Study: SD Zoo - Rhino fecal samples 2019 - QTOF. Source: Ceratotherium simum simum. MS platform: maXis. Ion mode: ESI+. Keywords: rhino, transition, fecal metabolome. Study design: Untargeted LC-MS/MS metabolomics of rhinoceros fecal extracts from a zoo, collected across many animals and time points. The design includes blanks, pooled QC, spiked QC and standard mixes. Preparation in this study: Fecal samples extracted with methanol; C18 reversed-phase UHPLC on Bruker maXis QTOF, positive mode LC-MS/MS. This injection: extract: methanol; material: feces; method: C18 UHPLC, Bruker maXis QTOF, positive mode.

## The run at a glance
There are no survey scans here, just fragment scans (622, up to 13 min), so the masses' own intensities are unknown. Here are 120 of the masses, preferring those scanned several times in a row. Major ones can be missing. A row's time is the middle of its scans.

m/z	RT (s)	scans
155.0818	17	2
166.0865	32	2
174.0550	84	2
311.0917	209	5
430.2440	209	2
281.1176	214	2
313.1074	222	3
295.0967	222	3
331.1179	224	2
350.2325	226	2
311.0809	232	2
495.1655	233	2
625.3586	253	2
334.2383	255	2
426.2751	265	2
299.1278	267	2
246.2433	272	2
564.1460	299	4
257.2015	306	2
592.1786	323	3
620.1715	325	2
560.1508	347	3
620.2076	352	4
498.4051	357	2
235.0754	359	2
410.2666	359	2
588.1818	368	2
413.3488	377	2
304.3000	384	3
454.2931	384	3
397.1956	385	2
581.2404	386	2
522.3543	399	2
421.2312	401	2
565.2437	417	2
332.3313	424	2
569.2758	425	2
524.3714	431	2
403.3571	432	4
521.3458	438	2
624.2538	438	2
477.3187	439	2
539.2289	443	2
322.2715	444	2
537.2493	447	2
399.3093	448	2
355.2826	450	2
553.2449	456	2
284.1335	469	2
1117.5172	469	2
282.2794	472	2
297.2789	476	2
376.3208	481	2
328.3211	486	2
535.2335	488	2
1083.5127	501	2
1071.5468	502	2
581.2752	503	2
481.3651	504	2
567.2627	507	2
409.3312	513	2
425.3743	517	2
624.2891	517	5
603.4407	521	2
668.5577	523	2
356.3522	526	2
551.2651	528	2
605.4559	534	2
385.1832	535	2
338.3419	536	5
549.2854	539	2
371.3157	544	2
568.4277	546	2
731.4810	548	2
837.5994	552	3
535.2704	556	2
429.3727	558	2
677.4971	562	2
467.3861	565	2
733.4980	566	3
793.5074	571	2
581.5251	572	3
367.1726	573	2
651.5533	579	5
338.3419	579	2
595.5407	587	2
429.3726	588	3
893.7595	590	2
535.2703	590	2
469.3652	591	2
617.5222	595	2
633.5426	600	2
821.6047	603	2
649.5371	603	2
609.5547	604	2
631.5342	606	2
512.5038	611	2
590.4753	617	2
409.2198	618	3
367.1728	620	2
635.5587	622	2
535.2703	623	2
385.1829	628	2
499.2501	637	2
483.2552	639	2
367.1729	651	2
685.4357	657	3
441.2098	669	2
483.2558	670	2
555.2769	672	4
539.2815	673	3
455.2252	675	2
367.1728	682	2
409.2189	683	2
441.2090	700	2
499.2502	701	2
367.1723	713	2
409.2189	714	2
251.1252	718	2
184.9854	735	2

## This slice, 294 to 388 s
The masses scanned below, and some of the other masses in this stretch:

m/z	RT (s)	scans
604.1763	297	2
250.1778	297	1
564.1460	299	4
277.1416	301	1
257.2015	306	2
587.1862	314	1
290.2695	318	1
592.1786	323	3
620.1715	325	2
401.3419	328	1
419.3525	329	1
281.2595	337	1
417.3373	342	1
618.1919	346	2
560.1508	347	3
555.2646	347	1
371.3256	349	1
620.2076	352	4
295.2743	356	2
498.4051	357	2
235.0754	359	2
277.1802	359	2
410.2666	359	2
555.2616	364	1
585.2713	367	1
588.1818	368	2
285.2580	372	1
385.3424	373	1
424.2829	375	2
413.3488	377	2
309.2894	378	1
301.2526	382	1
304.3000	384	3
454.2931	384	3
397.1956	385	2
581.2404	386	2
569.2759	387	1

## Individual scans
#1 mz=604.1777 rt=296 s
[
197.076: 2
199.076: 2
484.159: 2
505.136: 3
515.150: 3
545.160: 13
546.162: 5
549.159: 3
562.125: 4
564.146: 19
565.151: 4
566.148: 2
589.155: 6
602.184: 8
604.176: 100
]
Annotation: Tentative composition C29H24F6N5O3+.
Ranked candidates for C29H23F6N5O3 [M+H]+:
Atogepant, CC1C(c2c(F)ccc(F)c2F)CC(NC(=O)c2cnc3c(c2)CC2(C3)C(=O)Nc3ncccc32)C(=O)N1CC(F)(F)F: 32%
not listed: 68%
Peak formulas, by exact mass:
604.176 = precursor
589.155 = C28H21F6N5O3+•
564.146 = C26H20F6N5O3+ (C3H4 lost)
545.160 = C27H22F5N4O3+ (C2H2FN lost)
505.136 = C26H19F6N2O2+ (C3H5N3O lost)
199.076 = C13H11O2+
197.076 = C14H10F+

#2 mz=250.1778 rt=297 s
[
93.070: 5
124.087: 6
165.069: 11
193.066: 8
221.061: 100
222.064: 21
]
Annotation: No formula scored well. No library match.

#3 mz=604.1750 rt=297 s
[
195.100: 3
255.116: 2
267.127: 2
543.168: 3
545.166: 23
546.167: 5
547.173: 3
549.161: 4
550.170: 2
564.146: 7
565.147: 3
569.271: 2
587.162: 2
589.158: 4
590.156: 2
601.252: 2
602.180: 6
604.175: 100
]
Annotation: Tentative composition C29H24F6N5O3+. This scan alone may not settle the call.

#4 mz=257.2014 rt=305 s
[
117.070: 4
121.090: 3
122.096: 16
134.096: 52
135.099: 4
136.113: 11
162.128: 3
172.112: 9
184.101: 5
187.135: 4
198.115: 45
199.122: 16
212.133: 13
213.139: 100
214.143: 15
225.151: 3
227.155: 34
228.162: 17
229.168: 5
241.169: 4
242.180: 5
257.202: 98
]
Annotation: Tentatively CCC1=C(C)C(=Cc2[nH]c(C)c(CC)c2C)N=C1C or a related isomer (C17H24N2, [M+H]+).
Ranked candidates for C17H24N2 [M+H]+:
CCC1=C(C)C(=Cc2[nH]c(C)c(CC)c2C)N=C1C: 31%
CCC1=C(C)C(C)=NC1=Cc1[nH]c(C)c(CC)c1C: 14%
CCC1=C(CC)C(=Cc2[nH]cc(CC)c2CC)N=C1: 6%
CCC1=C(C)C(C)=NC1=Cc1[nH]c(C)c(C)c1CC: 4%
not listed: 45%
Peak formulas, by exact mass:
257.202 = precursor
228.162 = C15H20N2+•
227.155 = C15H19N2+ (C2H6 lost)
213.139 = C14H17N2+ (C3H8 lost)
199.122 = C13H15N2+ (C4H10 lost)
172.112 = C12H14N+ (C5H11N lost)
136.113 = C9H14N+
134.096 = C9H12N+
122.096 = C8H12N+

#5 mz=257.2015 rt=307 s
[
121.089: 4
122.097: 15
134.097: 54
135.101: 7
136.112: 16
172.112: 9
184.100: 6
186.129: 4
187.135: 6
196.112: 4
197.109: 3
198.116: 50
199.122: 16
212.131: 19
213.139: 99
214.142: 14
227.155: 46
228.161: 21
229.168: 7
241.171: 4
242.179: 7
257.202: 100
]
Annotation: Tentatively CCC1=C(C)C(=Cc2[nH]c(C)c(CC)c2C)N=C1C or a related isomer (C17H24N2, [M+H]+).
Ranked candidates for C17H24N2 [M+H]+:
CCC1=C(C)C(=Cc2[nH]c(C)c(CC)c2C)N=C1C: 31%
CCC1=C(C)C(C)=NC1=Cc1[nH]c(C)c(CC)c1C: 14%
CCC1=C(CC)C(=Cc2[nH]cc(CC)c2CC)N=C1: 6%
CCC1=C(C)C(C)=NC1=Cc1[nH]c(C)c(C)c1CC: 4%
not listed: 45%
Peak formulas, by exact mass:
257.202 = precursor
241.171 = C16H21N2+ (CH4 lost)
227.155 = C15H19N2+ (C2H6 lost)
213.139 = C14H17N2+ (C3H8 lost)
172.112 = C12H14N+ (C5H11N lost)
136.112 = C9H14N+
134.097 = C9H12N+
122.097 = C8H12N+

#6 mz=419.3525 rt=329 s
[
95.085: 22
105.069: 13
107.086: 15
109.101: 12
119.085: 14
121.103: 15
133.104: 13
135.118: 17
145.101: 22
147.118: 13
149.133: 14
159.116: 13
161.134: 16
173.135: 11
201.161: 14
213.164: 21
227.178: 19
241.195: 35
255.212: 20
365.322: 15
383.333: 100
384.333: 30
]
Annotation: Ion formula C27H47O3+; adduct and structure open. Class: Steroids and steroid derivatives.
Peak formulas, by exact mass:
383.333 = C27H43O+ (2 H2O lost)
365.322 = C27H41+ (3 H2O lost)
213.164 = C16H21+
161.134 = C12H17+
159.116 = C12H15+
149.133 = C11H17+
147.118 = C11H15+
145.101 = C11H13+
109.101 = C8H13+
107.086 = C8H11+
105.069 = C8H9+
95.085 = C7H11+

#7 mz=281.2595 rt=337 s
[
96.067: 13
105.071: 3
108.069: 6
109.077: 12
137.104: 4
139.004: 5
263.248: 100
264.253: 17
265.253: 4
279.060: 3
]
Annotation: Tentative composition C17H33N2O+.
Peak formulas, by exact mass:
263.248 = C17H31N2+ (H2O lost)
109.077 = C6H9N2+

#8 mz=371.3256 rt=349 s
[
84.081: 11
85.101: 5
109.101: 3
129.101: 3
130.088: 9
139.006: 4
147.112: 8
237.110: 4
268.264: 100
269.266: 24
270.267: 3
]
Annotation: Ion formula C21H43N2O3+; adduct and structure open.
Peak formulas, by exact mass:
268.264 = C17H34NO+
147.112 = C6H15N2O2+
85.101 = C6H13+
84.081 = C5H10N+

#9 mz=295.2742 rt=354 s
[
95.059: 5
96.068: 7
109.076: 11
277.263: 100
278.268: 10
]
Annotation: Ion C18H35N2O+, likely [M+H]+ of C18H34N2O; structure open.
Peak formulas, by exact mass:
277.263 = C18H33N2+ (H2O lost)
109.076 = C6H9N2+

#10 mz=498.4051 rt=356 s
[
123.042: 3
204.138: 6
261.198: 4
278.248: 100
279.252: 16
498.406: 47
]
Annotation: Tentative formulas, best first: C31H52N3O2+ 0.21. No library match.

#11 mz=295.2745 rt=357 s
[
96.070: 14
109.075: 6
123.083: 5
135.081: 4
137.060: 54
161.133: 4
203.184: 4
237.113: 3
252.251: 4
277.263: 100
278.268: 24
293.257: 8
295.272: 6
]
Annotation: Tentative composition C18H35N2O+.
Peak formulas, by exact mass:
295.272 = precursor
277.263 = C18H33N2+ (H2O lost)

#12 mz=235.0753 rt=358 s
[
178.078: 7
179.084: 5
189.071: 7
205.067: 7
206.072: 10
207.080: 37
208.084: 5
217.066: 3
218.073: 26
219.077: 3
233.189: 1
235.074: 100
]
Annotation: Ion formula C16H11O2+; adduct and structure open.
Peak formulas, by exact mass:
235.074 = precursor
218.073 = C16H10O+•
217.066 = C16H9O+ (H2O lost)
207.080 = C15H11O+ (CO lost)
206.072 = C15H10O+•
189.071 = C15H9+ (CH2O2 lost)
178.078 = C14H10+•

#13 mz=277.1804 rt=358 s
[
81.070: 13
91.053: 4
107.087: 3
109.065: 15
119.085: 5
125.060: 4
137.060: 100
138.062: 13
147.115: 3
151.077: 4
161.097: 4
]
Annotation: Ion formula C17H25O3+; adduct and structure open.
Peak formulas, by exact mass:
151.077 = C9H11O2+
137.060 = C8H9O2+
125.060 = C7H9O2+
109.065 = C7H9O+
81.070 = C6H9+

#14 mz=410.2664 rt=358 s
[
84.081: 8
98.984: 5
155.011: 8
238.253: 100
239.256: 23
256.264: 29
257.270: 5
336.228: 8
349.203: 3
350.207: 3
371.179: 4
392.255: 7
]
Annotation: Lipid LPE O-14:1 (C19H40NO6P, [M+H]+); chains and positions are not fixed.
Peak formulas, by exact mass:
392.255 = C19H39NO5P+ (H2O lost)
256.264 = C16H34NO+
238.253 = C16H32N+
155.011 = C3H8O5P+
98.984 = H4O4P+
84.081 = C5H10N+

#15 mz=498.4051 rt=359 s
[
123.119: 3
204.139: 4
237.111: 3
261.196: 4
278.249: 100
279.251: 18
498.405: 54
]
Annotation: Tentative formulas, best first: C31H52N3O2+ 0.44. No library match.

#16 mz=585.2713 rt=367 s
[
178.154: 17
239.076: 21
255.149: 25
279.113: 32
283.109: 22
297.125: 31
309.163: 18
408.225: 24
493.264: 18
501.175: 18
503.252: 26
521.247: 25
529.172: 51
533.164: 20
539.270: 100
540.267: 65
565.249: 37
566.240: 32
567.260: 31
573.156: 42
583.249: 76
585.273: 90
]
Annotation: Tentative composition C33H37N4O6+.

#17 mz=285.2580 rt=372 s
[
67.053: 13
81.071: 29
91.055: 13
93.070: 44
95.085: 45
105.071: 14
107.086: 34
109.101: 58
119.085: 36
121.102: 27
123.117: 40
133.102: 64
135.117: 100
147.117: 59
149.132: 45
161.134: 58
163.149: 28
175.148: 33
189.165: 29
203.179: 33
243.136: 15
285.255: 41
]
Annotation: Ion formula C21H33+; adduct and structure open. Class: Steroids and steroid derivatives.
Ranked candidates:
pregnanediol, CC(O)C1CCC2C3CCC4CC(O)CCC4(C)C3CCC12C as [M+H-2H2O]+: 45%
5alpha-pregnene-3beta-ol, C=CC1CCC2C3CCC4CC(O)CCC4(C)C3CCC12C as [M+H-H2O]+: 4%
not listed: 51%
Peak formulas, by exact mass:
285.255 = precursor
203.179 = C15H23+ (C6H10 lost)
189.165 = C14H21+ (C7H12 lost)
175.148 = C13H19+
163.149 = C12H19+
149.132 = C11H17+
147.117 = C11H15+
135.117 = C10H15+
133.102 = C10H13+
123.117 = C9H15+
119.085 = C9H11+
109.101 = C8H13+
107.086 = C8H11+
95.085 = C7H11+
93.070 = C7H9+
91.055 = C7H7+
81.071 = C6H9+
67.053 = C5H7+

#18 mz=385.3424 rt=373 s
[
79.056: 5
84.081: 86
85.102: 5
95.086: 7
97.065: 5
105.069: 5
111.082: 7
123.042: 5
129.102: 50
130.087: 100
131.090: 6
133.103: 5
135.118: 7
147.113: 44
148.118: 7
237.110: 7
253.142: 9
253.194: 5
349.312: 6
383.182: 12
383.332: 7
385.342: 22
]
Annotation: [M+H]+ of C22H44N2O3. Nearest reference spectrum Lys-C16:0, CCCCCCCCCCCCCCCC(=O)NC(CCCCN)C(=O)O; the fit is partial, so an isomer is as likely. The spectrum does not separate it from CCCCCCCCCCCCCCCC(=O)NCCCCC(N)C(=O)O.
Peak formulas, by exact mass:
385.342 = precursor
147.113 = C6H15N2O2+
130.087 = C6H12NO2+
129.102 = C6H13N2O+
95.086 = C7H11+
85.102 = C6H13+
84.081 = C5H10N+

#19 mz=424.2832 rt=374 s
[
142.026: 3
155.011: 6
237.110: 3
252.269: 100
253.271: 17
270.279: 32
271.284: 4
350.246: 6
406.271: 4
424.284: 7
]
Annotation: Ion C20H43NO6P+, likely [M+H]+ of C20H42NO6P; structure open.
Peak formulas, by exact mass:
424.284 = precursor
350.246 = C17H37NO4P+ (C3H6O2 lost)
270.279 = C17H36NO+
252.269 = C17H34N+
155.011 = C3H8O5P+

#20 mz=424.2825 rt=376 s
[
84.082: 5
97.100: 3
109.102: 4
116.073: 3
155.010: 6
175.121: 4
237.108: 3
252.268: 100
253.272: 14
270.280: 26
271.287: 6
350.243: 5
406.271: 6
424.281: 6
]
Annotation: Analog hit: LPE O-16:1 | [M+H]+ | delta -14.0157 | -CH2. (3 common, 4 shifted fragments) That gives C20H42NO6P ([M+H]+). Suggests one CH2 fewer (demethylated form or lower homolog). Treat the relationship as a lead only.
Peak formulas, by exact mass:
424.281 = precursor
406.271 = C20H41NO5P+ (H2O lost)
270.280 = C17H36NO+
252.268 = C17H34N+
155.010 = C3H8O5P+
84.082 = C5H10N+

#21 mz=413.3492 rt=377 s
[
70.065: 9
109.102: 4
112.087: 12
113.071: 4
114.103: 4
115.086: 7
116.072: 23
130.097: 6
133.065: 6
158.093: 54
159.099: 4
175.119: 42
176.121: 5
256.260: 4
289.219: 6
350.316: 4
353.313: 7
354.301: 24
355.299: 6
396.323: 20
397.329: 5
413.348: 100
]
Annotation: Ion C22H45N4O3+, likely [M+H]+ of C22H44N4O3; structure open. Class: Carboxylic acids and derivatives.
Ranked candidates for C22H44N4O3 [M+H]+:
C16:0 N-Acyl Arginine, CCCCCCCCCCCCCCCC(=O)NC(CCCN=C(N)N)C(=O)O: 16%
not listed: 84%
Peak formulas, by exact mass:
413.348 = precursor
396.323 = C22H42N3O3+ (NH3 lost)
354.301 = C21H40NO3+ (CH5N3 lost)
350.316 = C21H40N3O+ (CH5NO2 lost)
175.119 = C6H15N4O2+
158.093 = C6H12N3O2+
133.065 = C9H9O+
130.097 = C5H12N3O+
116.072 = C5H10NO2+
114.103 = C5H12N3+
113.071 = C5H9N2O+
112.087 = C5H10N3+
109.102 = C8H13+
70.065 = C4H8N+

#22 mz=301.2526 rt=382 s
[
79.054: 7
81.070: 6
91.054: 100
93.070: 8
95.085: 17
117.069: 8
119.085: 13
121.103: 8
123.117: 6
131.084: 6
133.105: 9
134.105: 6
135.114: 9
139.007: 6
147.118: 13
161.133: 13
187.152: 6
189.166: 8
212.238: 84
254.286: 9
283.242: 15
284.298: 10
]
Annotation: Ion formula C21H33O+; adduct and structure open. Class: Steroids and steroid derivatives. This scan alone may not settle the call.
Peak formulas, by exact mass:
283.242 = C21H31+ (H2O lost)
161.133 = C12H17+
123.117 = C9H15+
119.085 = C9H11+
95.085 = C7H11+
93.070 = C7H9+
91.054 = C7H7+
81.070 = C6H9+
79.054 = C6H7+

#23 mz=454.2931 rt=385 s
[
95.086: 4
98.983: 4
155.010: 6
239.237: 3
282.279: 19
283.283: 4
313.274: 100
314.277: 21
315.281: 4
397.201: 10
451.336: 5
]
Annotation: [M+H]+ of LPE 16:0, C21H44NO7P (rule-based lipid annotation).
Peak formulas, by exact mass:
313.274 = C19H37O3+
282.279 = C18H36NO+
155.010 = C3H8O5P+
95.086 = C7H11+

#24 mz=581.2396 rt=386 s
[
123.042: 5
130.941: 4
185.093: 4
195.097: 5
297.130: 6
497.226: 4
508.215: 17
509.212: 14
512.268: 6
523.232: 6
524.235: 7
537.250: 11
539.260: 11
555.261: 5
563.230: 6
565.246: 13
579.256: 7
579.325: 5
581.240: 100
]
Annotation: Tentative composition C33H33N4O6+.

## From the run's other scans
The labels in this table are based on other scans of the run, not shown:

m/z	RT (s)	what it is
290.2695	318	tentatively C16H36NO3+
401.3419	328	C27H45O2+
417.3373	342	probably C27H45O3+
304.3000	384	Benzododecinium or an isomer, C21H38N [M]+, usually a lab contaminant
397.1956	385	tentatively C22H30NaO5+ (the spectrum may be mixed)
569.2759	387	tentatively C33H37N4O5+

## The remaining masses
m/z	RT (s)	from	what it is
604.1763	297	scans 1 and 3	tentatively C29H24F6N5O3+
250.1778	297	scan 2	unassigned
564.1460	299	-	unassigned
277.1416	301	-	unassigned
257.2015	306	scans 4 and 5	tentatively CCC1=C(C)C(=Cc2[nH]c(C)c(CC)c2C)N=C1C or an isomer, C17H24N2 [M+H]+
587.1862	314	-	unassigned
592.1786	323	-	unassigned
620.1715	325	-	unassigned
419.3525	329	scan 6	C27H47O3+
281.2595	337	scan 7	tentatively C17H33N2O+
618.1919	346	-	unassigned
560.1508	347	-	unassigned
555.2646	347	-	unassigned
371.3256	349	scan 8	C21H43N2O3+
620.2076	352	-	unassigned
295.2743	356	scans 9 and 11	probably C18H34N2O [M+H]+
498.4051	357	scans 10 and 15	unassigned
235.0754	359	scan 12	C16H11O2+
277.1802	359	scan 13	C17H25O3+
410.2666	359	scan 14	LPE O-14:1, C19H40NO6P [M+H]+
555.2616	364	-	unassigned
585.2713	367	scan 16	tentatively C33H37N4O6+
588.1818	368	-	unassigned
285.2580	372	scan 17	C21H33+
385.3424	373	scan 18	tentatively Lys-C16:0 or an isomer, C22H44N2O3 [M+H]+
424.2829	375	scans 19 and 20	probably C20H42NO6P [M+H]+
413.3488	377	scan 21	probably C22H44N4O3 [M+H]+
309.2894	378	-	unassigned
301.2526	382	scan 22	probably C21H33O+
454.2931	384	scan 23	LPE 16:0, C21H44NO7P [M+H]+
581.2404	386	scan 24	tentatively C33H33N4O6+